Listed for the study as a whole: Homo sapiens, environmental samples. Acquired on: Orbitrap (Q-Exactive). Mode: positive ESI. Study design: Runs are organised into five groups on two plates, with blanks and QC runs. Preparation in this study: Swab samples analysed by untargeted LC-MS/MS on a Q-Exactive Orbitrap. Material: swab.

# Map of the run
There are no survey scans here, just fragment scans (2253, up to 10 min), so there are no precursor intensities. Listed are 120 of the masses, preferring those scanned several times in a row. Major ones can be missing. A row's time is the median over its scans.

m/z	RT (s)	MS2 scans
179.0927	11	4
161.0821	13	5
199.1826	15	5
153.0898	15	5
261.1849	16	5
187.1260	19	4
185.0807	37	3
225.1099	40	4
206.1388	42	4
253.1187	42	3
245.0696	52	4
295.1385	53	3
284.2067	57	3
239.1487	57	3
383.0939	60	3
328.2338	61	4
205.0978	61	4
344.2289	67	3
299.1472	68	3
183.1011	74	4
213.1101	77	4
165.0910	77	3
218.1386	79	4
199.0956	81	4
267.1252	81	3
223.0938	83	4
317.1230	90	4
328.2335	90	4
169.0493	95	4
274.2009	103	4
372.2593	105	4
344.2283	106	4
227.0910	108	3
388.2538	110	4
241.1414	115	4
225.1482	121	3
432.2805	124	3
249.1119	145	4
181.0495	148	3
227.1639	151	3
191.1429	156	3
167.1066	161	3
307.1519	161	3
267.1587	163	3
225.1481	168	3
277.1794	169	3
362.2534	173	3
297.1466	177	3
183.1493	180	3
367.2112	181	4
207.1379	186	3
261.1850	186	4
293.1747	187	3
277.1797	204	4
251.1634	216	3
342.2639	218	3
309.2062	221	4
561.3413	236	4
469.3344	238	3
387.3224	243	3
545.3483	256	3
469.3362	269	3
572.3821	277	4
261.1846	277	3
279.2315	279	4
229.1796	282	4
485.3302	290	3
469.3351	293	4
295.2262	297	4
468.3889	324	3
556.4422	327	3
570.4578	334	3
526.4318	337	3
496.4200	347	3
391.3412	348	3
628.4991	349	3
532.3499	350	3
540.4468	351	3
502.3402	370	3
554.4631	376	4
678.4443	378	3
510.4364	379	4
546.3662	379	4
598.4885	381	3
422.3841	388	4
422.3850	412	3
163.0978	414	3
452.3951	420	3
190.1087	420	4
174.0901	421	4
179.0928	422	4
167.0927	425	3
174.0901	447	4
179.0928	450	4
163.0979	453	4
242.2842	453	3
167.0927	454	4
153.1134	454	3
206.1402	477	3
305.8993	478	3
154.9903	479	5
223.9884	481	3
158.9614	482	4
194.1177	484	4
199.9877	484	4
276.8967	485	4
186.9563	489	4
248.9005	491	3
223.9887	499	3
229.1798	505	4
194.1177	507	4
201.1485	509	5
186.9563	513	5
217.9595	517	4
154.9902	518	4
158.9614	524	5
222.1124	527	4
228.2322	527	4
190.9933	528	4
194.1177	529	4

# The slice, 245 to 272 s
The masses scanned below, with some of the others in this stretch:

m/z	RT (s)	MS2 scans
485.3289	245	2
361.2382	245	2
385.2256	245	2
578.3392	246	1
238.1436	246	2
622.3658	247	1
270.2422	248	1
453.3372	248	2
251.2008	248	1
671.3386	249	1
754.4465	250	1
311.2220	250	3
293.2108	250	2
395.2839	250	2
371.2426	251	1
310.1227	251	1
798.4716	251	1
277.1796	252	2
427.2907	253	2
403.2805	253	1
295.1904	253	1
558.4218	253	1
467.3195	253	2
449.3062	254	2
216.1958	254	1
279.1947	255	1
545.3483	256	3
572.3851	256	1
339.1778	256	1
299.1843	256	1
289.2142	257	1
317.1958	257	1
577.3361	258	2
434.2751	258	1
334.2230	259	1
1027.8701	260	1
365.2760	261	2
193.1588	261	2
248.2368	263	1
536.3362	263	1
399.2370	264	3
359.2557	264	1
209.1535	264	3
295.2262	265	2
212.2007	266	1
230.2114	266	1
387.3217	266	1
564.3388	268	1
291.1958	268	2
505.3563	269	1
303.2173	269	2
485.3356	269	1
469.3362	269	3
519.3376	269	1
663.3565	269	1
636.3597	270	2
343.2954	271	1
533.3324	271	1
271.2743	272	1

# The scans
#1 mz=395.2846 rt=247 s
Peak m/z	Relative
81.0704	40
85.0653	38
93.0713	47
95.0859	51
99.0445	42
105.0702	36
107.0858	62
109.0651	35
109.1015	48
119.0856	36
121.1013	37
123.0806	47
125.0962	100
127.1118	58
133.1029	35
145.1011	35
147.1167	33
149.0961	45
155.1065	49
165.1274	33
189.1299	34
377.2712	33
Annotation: Small ions: 165.1274 C11H17O+, 155.1065 C9H15O2+, 149.0961 C10H13O+, 147.1167 C11H15+, 145.1011 C11H13+, 127.1118 C8H15O+, 125.0962 C8H13O+, 121.1013 C9H13+, 119.0856 C9H11+, 109.1015 C8H13+, 109.0651 C7H9O+, 107.0858 C8H11+, 105.0702 C8H9+, 99.0445 C5H7O2+, 95.0859 C7H11+, 85.0653 C5H9O+, 81.0704 C6H9+.

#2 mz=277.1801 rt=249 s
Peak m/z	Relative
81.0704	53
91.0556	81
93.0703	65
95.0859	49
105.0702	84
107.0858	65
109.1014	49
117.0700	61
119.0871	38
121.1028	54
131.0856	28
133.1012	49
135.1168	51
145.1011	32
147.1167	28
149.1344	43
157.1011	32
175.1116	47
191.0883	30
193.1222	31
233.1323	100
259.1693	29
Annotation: Composition C17H25O3+; not identified further. Confidence 1.00.
Fragment ions:
259.1693 C17H23O2+ loss of H2O
193.1222 C12H17O2+ loss of C5H8O
175.1116 C12H15O+
157.1011 C12H13+
147.1167 C11H15+
145.1011 C11H13+
135.1168 C10H15+
133.1012 C10H13+
131.0856 C10H11+
117.0700 C9H9+
109.1014 C8H13+
107.0858 C8H11+
105.0702 C8H9+
95.0859 C7H11+
93.0703 C7H9+
81.0704 C6H9+

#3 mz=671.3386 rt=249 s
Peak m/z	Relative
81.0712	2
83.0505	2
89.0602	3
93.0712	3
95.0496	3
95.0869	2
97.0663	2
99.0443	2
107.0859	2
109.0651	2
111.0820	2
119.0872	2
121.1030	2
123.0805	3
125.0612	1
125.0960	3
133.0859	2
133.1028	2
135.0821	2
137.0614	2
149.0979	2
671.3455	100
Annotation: Small ions: 133.0859 C6H13O3+, 125.0960 C8H13O+, 109.0651 C7H9O+, 107.0859 C8H11+, 99.0443 C5H7O2+, 95.0496 C6H7O+, 89.0602 C4H9O2+. Commonly read as 133.0859 (polyethylene glycol unit), 89.0602 (polyethylene glycol unit), though other structures fit.

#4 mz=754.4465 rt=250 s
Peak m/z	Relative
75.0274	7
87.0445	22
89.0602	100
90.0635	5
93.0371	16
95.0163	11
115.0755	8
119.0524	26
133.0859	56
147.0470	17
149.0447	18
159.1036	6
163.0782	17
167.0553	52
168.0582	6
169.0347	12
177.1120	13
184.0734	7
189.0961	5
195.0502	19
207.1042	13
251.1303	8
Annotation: Small ions: 149.0447 C5H9O5+, 133.0859 C6H13O3+, 115.0755 C6H11O2+, 89.0602 C4H9O2+, 87.0445 C4H7O2+. Commonly read as 133.0859 (polyethylene glycol unit), 89.0602 (polyethylene glycol unit), though other structures fit.

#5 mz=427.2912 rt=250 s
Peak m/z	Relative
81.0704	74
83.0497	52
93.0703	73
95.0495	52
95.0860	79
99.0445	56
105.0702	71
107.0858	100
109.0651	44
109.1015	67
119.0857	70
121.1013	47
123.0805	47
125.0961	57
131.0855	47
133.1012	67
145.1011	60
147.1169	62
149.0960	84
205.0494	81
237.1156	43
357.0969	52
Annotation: Small ions: 149.0960 C10H13O+, 147.1169 C11H15+, 145.1011 C11H13+, 133.1012 C10H13+, 131.0855 C10H11+, 125.0961 C8H13O+, 121.1013 C9H13+, 119.0857 C9H11+, 109.1015 C8H13+, 109.0651 C7H9O+, 107.0858 C8H11+, 105.0702 C8H9+, 99.0445 C5H7O2+, 95.0860 C7H11+, 95.0495 C6H7O+, 93.0703 C7H9+, 83.0497 C5H7O+, 81.0704 C6H9+.

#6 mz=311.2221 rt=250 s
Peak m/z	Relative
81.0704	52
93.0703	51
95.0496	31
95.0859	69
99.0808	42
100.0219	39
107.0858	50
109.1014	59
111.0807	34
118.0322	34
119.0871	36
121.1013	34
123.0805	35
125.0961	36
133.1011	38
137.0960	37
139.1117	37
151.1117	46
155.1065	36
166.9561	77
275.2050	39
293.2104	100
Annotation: Tentative composition C18H31O4+. Confidence 0.59.
Fragment ions:
293.2104 C18H29O3+ loss of H2O
155.1065 C9H15O2+
151.1117 C10H15O+
139.1117 C9H15O+
137.0960 C9H13O+
133.1011 C10H13+
125.0961 C8H13O+
121.1013 C9H13+
111.0807 C7H11O+
109.1014 C8H13+
107.0858 C8H11+
99.0808 C6H11O+
95.0859 C7H11+
95.0496 C6H7O+
93.0703 C7H9+
81.0704 C6H9+

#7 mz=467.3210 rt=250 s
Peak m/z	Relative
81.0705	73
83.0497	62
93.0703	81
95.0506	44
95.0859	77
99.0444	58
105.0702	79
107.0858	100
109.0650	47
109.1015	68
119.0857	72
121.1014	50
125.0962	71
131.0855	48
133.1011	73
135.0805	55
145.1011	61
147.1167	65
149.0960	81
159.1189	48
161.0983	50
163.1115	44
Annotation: Ranked ion formulas (unconfirmed): C23H47O9+, score 0.80. The first would be C23H46O9 as [M+H]+. Assuming C23H47O9+: fragment formulas: 163.1115 C11H15O+, 149.0960 C10H13O+, 147.1167 C11H15+, 145.1011 C11H13+, 135.0805 C9H11O+, 133.1011 C10H13+, 131.0855 C10H11+, 125.0962 C8H13O+, 121.1014 C9H13+, 119.0857 C9H11+, 109.1015 C8H13+, 109.0650 C7H9O+, 107.0858 C8H11+, 105.0702 C8H9+, 99.0444 C5H7O2+, 95.0859 C7H11+, 93.0703 C7H9+, 83.0497 C5H7O+, 81.0705 C6H9+.

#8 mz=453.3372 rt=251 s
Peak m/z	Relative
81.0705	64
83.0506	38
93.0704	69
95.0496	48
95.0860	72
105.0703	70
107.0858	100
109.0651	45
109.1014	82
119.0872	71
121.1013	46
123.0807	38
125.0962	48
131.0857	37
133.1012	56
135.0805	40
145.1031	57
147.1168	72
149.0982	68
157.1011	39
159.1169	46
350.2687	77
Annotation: Ion C30H45O3+, likely [M+H]+ of C30H44O3; structure open. Confidence 0.83. Class: Prenol lipids.
Fragment ions:
159.1169 C12H15+
157.1011 C12H13+
147.1168 C11H15+
135.0805 C9H11O+
133.1012 C10H13+
131.0857 C10H11+
125.0962 C8H13O+
121.1013 C9H13+
109.1014 C8H13+
109.0651 C7H9O+
107.0858 C8H11+
105.0703 C8H9+
95.0860 C7H11+
95.0496 C6H7O+
93.0704 C7H9+
81.0705 C6H9+

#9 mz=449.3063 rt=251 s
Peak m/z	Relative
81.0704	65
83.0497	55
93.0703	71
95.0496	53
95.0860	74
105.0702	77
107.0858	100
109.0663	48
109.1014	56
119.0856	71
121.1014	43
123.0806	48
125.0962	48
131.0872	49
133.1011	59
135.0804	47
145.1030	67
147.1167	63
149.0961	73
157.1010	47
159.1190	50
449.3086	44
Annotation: Level 4: C30H41O3+.
Fragment ions:
449.3086 precursor
157.1010 C12H13+
149.0961 C10H13O+
147.1167 C11H15+
135.0804 C9H11O+
133.1011 C10H13+
125.0962 C8H13O+
121.1014 C9H13+
119.0856 C9H11+
109.1014 C8H13+
107.0858 C8H11+
105.0702 C8H9+
95.0860 C7H11+
95.0496 C6H7O+
93.0703 C7H9+
83.0497 C5H7O+
81.0704 C6H9+

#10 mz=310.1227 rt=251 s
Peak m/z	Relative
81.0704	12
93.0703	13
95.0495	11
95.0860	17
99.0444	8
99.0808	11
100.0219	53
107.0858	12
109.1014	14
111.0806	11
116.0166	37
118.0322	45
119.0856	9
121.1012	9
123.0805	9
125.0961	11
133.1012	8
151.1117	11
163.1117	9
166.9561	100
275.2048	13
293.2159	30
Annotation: Small ions: 163.1117 C11H15O+, 151.1117 C10H15O+, 133.1012 C10H13+, 125.0961 C8H13O+, 121.1012 C9H13+, 119.0856 C9H11+, 111.0806 C7H11O+, 109.1014 C8H13+, 107.0858 C8H11+, 99.0808 C6H11O+, 99.0444 C5H7O2+, 95.0860 C7H11+, 95.0495 C6H7O+, 93.0703 C7H9+, 81.0704 C6H9+.

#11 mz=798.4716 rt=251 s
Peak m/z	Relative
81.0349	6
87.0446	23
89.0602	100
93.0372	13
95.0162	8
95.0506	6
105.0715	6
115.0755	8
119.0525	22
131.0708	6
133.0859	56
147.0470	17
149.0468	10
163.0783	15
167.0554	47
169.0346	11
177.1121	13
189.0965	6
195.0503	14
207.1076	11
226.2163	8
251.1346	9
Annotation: Small ions: 133.0859 C6H13O3+, 131.0708 C6H11O3+, 115.0755 C6H11O2+, 89.0602 C4H9O2+, 87.0446 C4H7O2+. Commonly read as 133.0859 (polyethylene glycol unit), 89.0602 (polyethylene glycol unit), though other structures fit.

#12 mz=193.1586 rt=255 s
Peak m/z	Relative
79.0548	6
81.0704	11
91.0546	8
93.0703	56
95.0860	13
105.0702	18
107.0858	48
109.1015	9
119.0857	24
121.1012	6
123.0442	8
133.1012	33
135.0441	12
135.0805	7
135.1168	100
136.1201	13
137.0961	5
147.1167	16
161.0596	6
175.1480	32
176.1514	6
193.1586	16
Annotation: Composition C13H21O+; not identified further. Confidence 1.00.
Fragment ions:
193.1586 precursor
175.1480 C13H19+ loss of H2O
147.1167 C11H15+ loss of C2H6O
137.0961 C9H13O+ loss of C4H8
135.1168 C10H15+ loss of C3H6O
135.0805 C9H11O+ loss of C4H10
133.1012 C10H13+ loss of C3H8O
121.1012 C9H13+ loss of C4H8O
119.0857 C9H11+ loss of C4H10O
109.1015 C8H13+ loss of C5H8O
107.0858 C8H11+ loss of C5H10O
105.0702 C8H9+ loss of C5H12O
95.0860 C7H11+ loss of C6H10O
93.0703 C7H9+
91.0546 C7H7+
81.0704 C6H9+
79.0548 C6H7+

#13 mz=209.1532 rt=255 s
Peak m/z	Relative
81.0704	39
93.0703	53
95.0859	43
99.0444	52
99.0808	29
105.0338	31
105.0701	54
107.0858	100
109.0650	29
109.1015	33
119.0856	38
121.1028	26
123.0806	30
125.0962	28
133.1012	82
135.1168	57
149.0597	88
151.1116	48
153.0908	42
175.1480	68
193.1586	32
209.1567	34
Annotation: Composition C13H21O2+; not identified further. Confidence 1.00.
Fragment ions:
153.0908 C9H13O2+ loss of C4H8
151.1116 C10H15O+ loss of C3H6O
135.1168 C10H15+ loss of C3H6O2
133.1012 C10H13+ loss of C3H8O2
125.0962 C8H13O+ loss of C5H8O
119.0856 C9H11+ loss of C4H10O2
109.1015 C8H13+
109.0650 C7H9O+
107.0858 C8H11+
105.0701 C8H9+
105.0338 C7H5O+
99.0808 C6H11O+
99.0444 C5H7O2+
95.0859 C7H11+
93.0703 C7H9+
81.0704 C6H9+

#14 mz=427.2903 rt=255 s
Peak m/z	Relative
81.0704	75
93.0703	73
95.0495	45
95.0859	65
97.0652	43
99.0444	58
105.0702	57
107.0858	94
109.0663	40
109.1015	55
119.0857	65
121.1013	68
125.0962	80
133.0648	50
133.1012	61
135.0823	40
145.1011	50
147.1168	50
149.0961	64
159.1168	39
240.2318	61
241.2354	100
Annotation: Small ions: 159.1168 C12H15+, 149.0961 C10H13O+, 147.1168 C11H15+, 145.1011 C11H13+, 133.1012 C10H13+, 125.0962 C8H13O+, 121.1013 C9H13+, 119.0857 C9H11+, 109.1015 C8H13+, 107.0858 C8H11+, 105.0702 C8H9+, 99.0444 C5H7O2+, 97.0652 C6H9O+, 95.0859 C7H11+, 95.0495 C6H7O+, 93.0703 C7H9+, 81.0704 C6H9+.

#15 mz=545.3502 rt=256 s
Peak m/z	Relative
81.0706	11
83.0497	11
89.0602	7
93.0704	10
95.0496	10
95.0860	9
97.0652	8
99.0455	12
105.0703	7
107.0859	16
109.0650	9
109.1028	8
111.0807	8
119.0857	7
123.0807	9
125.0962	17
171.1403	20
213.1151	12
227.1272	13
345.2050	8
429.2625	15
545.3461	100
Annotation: Small ions: 125.0962 C8H13O+, 119.0857 C9H11+, 111.0807 C7H11O+, 109.0650 C7H9O+, 107.0859 C8H11+, 105.0703 C8H9+, 97.0652 C6H9O+, 95.0860 C7H11+, 95.0496 C6H7O+, 93.0704 C7H9+, 89.0602 C4H9O2+, 83.0497 C5H7O+, 81.0706 C6H9+. Commonly read as 89.0602 (polyethylene glycol unit), though other structures fit.

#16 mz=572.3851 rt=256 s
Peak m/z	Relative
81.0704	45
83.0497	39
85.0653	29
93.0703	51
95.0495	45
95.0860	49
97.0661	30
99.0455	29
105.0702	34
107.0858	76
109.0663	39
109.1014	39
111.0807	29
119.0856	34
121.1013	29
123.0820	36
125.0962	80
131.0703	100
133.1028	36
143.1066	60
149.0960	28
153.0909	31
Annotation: Small ions: 149.0960 C10H13O+, 143.1066 C8H15O2+, 131.0703 C6H11O3+, 125.0962 C8H13O+, 121.1013 C9H13+, 119.0856 C9H11+, 111.0807 C7H11O+, 109.1014 C8H13+, 107.0858 C8H11+, 105.0702 C8H9+, 95.0860 C7H11+, 95.0495 C6H7O+, 93.0703 C7H9+, 85.0653 C5H9O+, 83.0497 C5H7O+, 81.0704 C6H9+.

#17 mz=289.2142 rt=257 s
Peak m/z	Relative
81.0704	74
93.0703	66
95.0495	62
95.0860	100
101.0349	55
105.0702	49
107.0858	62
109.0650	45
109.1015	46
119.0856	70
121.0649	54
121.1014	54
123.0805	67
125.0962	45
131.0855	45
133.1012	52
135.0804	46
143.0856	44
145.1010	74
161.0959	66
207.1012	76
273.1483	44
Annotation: Small ions: 145.1010 C11H13+, 135.0804 C9H11O+, 125.0962 C8H13O+, 121.1014 C9H13+, 109.1015 C8H13+, 109.0650 C7H9O+, 107.0858 C8H11+, 101.0349 C3H5N2O2+, 95.0860 C7H11+, 95.0495 C6H7O+, 93.0703 C7H9+, 81.0704 C6H9+.

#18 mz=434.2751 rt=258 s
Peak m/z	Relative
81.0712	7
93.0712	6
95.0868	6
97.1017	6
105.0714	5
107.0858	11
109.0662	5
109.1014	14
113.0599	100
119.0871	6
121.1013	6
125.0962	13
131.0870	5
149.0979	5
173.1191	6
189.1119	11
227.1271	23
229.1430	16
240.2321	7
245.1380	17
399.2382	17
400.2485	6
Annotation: Ion C21H40NO8+, likely [M+NH4]+ of C21H36O8; structure open. Confidence 0.91.
Fragment ions:
399.2382 C21H35O7+ loss of H2O + NH3
245.1380 C12H21O5+
240.2321 C15H30NO+
229.1430 C12H21O4+
227.1271 C12H19O4+
189.1119 C9H17O4+
125.0962 C8H13O+
121.1013 C9H13+
113.0599 C6H9O2+
109.1014 C8H13+
107.0858 C8H11+
97.1017 C7H13+

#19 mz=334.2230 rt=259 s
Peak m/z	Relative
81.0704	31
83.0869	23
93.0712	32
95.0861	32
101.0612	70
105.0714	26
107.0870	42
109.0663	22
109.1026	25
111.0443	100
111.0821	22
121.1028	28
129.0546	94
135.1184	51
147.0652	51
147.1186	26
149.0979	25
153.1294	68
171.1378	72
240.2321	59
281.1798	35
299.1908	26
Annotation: Composition C16H32NO6+; not identified further. This scan alone may not settle the call.

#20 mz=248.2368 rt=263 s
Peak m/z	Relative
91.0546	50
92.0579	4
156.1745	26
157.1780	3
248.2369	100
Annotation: Composition C17H30N+; not identified further. Confidence 1.00. Class: Benzene and substituted derivatives.
Fragment ions:
248.2369 precursor
156.1745 C10H22N+ loss of C7H8
91.0546 C7H7+

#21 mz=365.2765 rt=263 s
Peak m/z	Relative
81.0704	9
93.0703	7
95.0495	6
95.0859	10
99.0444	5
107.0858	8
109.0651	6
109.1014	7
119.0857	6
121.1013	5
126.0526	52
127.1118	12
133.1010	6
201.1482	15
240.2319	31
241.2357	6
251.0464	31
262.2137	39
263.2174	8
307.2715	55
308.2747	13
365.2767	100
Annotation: Likely Lauramidopropyl betaine, CCCCCCCCCCCC(=O)NCCC[N+](C)(C)CC(=O)[O-] or a close isomer (C19H38N2O3, [M+Na]+). Another ion of the same compound would help confirm this. Confidence 0.73.
Fragment ions:
365.2767 precursor
307.2715 C17H36N2NaO+ loss of C2H2O2
262.2137 C15H29NNaO+
240.2319 C15H30NO+
201.1482 C11H21O3+
133.1010 C10H13+
127.1118 C8H15O+
126.0526 C4H9NNaO2+
121.1013 C9H13+
119.0857 C9H11+
109.1014 C8H13+
109.0651 C7H9O+
107.0858 C8H11+
99.0444 C5H7O2+
95.0859 C7H11+
95.0495 C6H7O+
93.0703 C7H9+
81.0704 C6H9+

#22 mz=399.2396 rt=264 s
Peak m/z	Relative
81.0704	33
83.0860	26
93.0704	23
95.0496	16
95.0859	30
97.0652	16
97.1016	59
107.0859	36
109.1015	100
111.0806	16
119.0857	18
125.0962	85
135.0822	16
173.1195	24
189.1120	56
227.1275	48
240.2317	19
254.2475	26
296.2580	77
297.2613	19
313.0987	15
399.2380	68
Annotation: Ion C21H35O7+, likely [M+H]+ of C21H34O7; structure open. Confidence 0.70.
Fragment ions:
399.2380 precursor
227.1275 C12H19O4+
189.1120 C9H17O4+
125.0962 C8H13O+
119.0857 C9H11+
111.0806 C7H11O+
109.1015 C8H13+
107.0859 C8H11+
97.1016 C7H13+
97.0652 C6H9O+
95.0859 C7H11+
95.0496 C6H7O+
93.0704 C7H9+
83.0860 C6H11+
81.0704 C6H9+

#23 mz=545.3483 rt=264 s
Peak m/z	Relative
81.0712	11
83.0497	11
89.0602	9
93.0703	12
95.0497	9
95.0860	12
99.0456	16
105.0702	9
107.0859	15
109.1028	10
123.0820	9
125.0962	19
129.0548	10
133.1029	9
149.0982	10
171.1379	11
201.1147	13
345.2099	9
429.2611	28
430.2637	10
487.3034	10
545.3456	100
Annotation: Small ions: 171.1379 C10H19O2+, 129.0548 C6H9O3+, 125.0962 C8H13O+, 107.0859 C8H11+, 105.0702 C8H9+, 95.0860 C7H11+, 95.0497 C6H7O+, 93.0703 C7H9+, 89.0602 C4H9O2+, 83.0497 C5H7O+. Commonly read as 89.0602 (polyethylene glycol unit), though other structures fit.

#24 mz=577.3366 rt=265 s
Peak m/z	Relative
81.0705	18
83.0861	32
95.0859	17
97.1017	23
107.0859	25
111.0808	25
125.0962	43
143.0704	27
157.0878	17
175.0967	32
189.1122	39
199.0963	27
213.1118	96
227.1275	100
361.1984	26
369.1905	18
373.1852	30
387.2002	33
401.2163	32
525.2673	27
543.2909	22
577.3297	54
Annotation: Ranked ion formulas (unconfirmed): C32H49O9+, score 0.75. Assuming C32H49O9+: peaks explained: 401.2163 C20H33O8+, 387.2002 C19H31O8+, 373.1852 C18H29O8+, 369.1905 C19H29O7+, 227.1275 C12H19O4+, 213.1118 C11H17O4+, 199.0963 C10H15O4+, 189.1122 C9H17O4+, 175.0967 C8H15O4+, 143.0704 C7H11O3+, 125.0962 C8H13O+, 111.0808 C7H11O+, 107.0859 C8H11+, 97.1017 C7H13+, 95.0859 C7H11+, 83.0861 C6H11+, 81.0705 C6H9+.

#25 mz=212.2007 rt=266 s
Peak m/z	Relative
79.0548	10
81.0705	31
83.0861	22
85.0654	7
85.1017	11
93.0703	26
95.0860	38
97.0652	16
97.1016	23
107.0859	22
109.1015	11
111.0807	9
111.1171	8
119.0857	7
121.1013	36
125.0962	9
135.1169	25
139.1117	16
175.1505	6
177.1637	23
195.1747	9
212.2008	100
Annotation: Composition C13H26NO+; not identified further. Confidence 0.99.
Fragment ions:
212.2008 precursor
195.1747 C13H23O+ loss of NH3
177.1637 C13H21+ loss of H2O + NH3
139.1117 C9H15O+ loss of C4H11N
135.1169 C10H15+
125.0962 C8H13O+ loss of C5H13N
111.1171 C8H15+
111.0807 C7H11O+
109.1015 C8H13+
107.0859 C8H11+
97.1016 C7H13+
97.0652 C6H9O+
95.0860 C7H11+
93.0703 C7H9+
85.1017 C6H13+
85.0654 C5H9O+
83.0861 C6H11+
81.0705 C6H9+
79.0548 C6H7+

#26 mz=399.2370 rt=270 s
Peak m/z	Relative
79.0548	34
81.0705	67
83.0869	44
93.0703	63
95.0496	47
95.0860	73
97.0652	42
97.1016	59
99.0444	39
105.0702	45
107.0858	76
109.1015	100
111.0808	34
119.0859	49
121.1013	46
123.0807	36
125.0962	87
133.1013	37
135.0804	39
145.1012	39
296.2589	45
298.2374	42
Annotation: Ion C21H35O7+, likely [M+H]+ of C21H34O7; structure open. This scan alone may not settle the call. Confidence 0.80.
Fragment ions:
145.1012 C11H13+
135.0804 C9H11O+
133.1013 C10H13+
125.0962 C8H13O+
121.1013 C9H13+
119.0859 C9H11+
111.0808 C7H11O+
109.1015 C8H13+
107.0858 C8H11+
105.0702 C8H9+
99.0444 C5H7O2+
97.1016 C7H13+
97.0652 C6H9O+
95.0860 C7H11+
95.0496 C6H7O+
93.0703 C7H9+
81.0705 C6H9+
79.0548 C6H7+

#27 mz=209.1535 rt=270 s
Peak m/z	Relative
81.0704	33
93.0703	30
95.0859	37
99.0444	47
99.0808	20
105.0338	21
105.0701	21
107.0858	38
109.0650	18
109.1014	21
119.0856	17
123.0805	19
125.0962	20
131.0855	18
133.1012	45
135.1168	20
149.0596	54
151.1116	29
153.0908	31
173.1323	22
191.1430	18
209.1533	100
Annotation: Ion C13H21O2+, likely [M+H]+ of C13H20O2; structure open. Confidence 0.83.
Structure candidates for C13H20O2 [M+H]+, most likely first:
CC(=O)C=CC12OC1(C)CCCC2(C)C (5%)
hydroxy-beta-ionone, CC(=O)C=CC1=C(C)CC(O)CC1(C)C (5%)
other (90%)
Fragment ions:
209.1533 precursor
191.1430 C13H19O+ loss of H2O
173.1323 C13H17+ loss of 2 H2O
153.0908 C9H13O2+ loss of C4H8
151.1116 C10H15O+ loss of C3H6O
135.1168 C10H15+ loss of C3H6O2
133.1012 C10H13+ loss of C3H8O2
131.0855 C10H11+
125.0962 C8H13O+ loss of C5H8O
119.0856 C9H11+ loss of C4H10O2
109.1014 C8H13+
109.0650 C7H9O+
107.0858 C8H11+
105.0701 C8H9+
105.0338 C7H5O+
99.0808 C6H11O+
99.0444 C5H7O2+
95.0859 C7H11+
93.0703 C7H9+
81.0704 C6H9+

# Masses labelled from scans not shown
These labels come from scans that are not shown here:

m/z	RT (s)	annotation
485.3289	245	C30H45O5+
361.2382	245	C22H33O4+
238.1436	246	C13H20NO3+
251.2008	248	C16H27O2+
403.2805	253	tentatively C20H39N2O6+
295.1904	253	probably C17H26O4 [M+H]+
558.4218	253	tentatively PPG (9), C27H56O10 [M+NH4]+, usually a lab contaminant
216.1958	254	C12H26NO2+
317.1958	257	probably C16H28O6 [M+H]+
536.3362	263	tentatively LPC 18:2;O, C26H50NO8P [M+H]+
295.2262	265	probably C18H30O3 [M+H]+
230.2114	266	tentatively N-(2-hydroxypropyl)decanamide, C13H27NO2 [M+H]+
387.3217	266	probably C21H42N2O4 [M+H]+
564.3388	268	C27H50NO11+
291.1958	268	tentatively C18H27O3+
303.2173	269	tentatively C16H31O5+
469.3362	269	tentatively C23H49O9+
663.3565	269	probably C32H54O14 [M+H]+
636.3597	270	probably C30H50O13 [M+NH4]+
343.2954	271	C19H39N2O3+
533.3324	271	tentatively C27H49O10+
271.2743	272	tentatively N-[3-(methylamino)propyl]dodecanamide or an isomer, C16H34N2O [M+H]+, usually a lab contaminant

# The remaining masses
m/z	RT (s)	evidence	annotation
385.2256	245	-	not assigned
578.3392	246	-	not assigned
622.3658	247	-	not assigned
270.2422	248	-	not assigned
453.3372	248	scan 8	probably C30H44O3 [M+H]+
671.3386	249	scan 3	not assigned
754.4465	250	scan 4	not assigned
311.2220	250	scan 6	tentatively C18H31O4+
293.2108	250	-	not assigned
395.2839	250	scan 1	not assigned
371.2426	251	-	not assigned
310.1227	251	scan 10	not assigned
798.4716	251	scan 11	not assigned
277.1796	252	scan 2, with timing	probably [M+H-H2O]+ of the molecule that gives 295.1904 (C17H26O4)
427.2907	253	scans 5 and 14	not assigned
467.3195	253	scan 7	not assigned
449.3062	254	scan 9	C30H41O3+
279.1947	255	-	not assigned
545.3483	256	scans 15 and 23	not assigned
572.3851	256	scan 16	not assigned
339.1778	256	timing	probably [M+Na]+ of the molecule that gives 317.1958 (C16H28O6)
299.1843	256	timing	probably [M+H-H2O]+ of the molecule that gives 317.1958 (C16H28O6)
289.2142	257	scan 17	not assigned
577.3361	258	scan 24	not assigned
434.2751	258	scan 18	probably C21H36O8 [M+NH4]+
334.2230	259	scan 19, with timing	probably [M+NH4]+ of the molecule that gives 317.1958 (C16H28O6)
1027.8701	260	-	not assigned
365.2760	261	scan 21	likely Lauramidopropyl betaine or an isomer, C19H38N2O3 [M+Na]+, usually a lab contaminant
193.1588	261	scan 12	C13H21O+
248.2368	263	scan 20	C17H30N+
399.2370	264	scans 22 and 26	probably C21H34O7 [M+H]+
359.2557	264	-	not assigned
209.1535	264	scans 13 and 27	probably C13H20O2 [M+H]+
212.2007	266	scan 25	C13H26NO+
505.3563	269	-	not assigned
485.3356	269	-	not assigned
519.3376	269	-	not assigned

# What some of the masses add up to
- At 253 s, 2 masses probably come from one molecule, C17H26O4: 295.1904 [M+H]+ and 277.1796 [M+H-H2O]+.
- At 257 s, 4 masses probably come from one molecule, C16H28O6: 317.1958 [M+H]+, 339.1778 [M+Na]+, 334.2230 [M+NH4]+ and 299.1843 [M+H-H2O]+.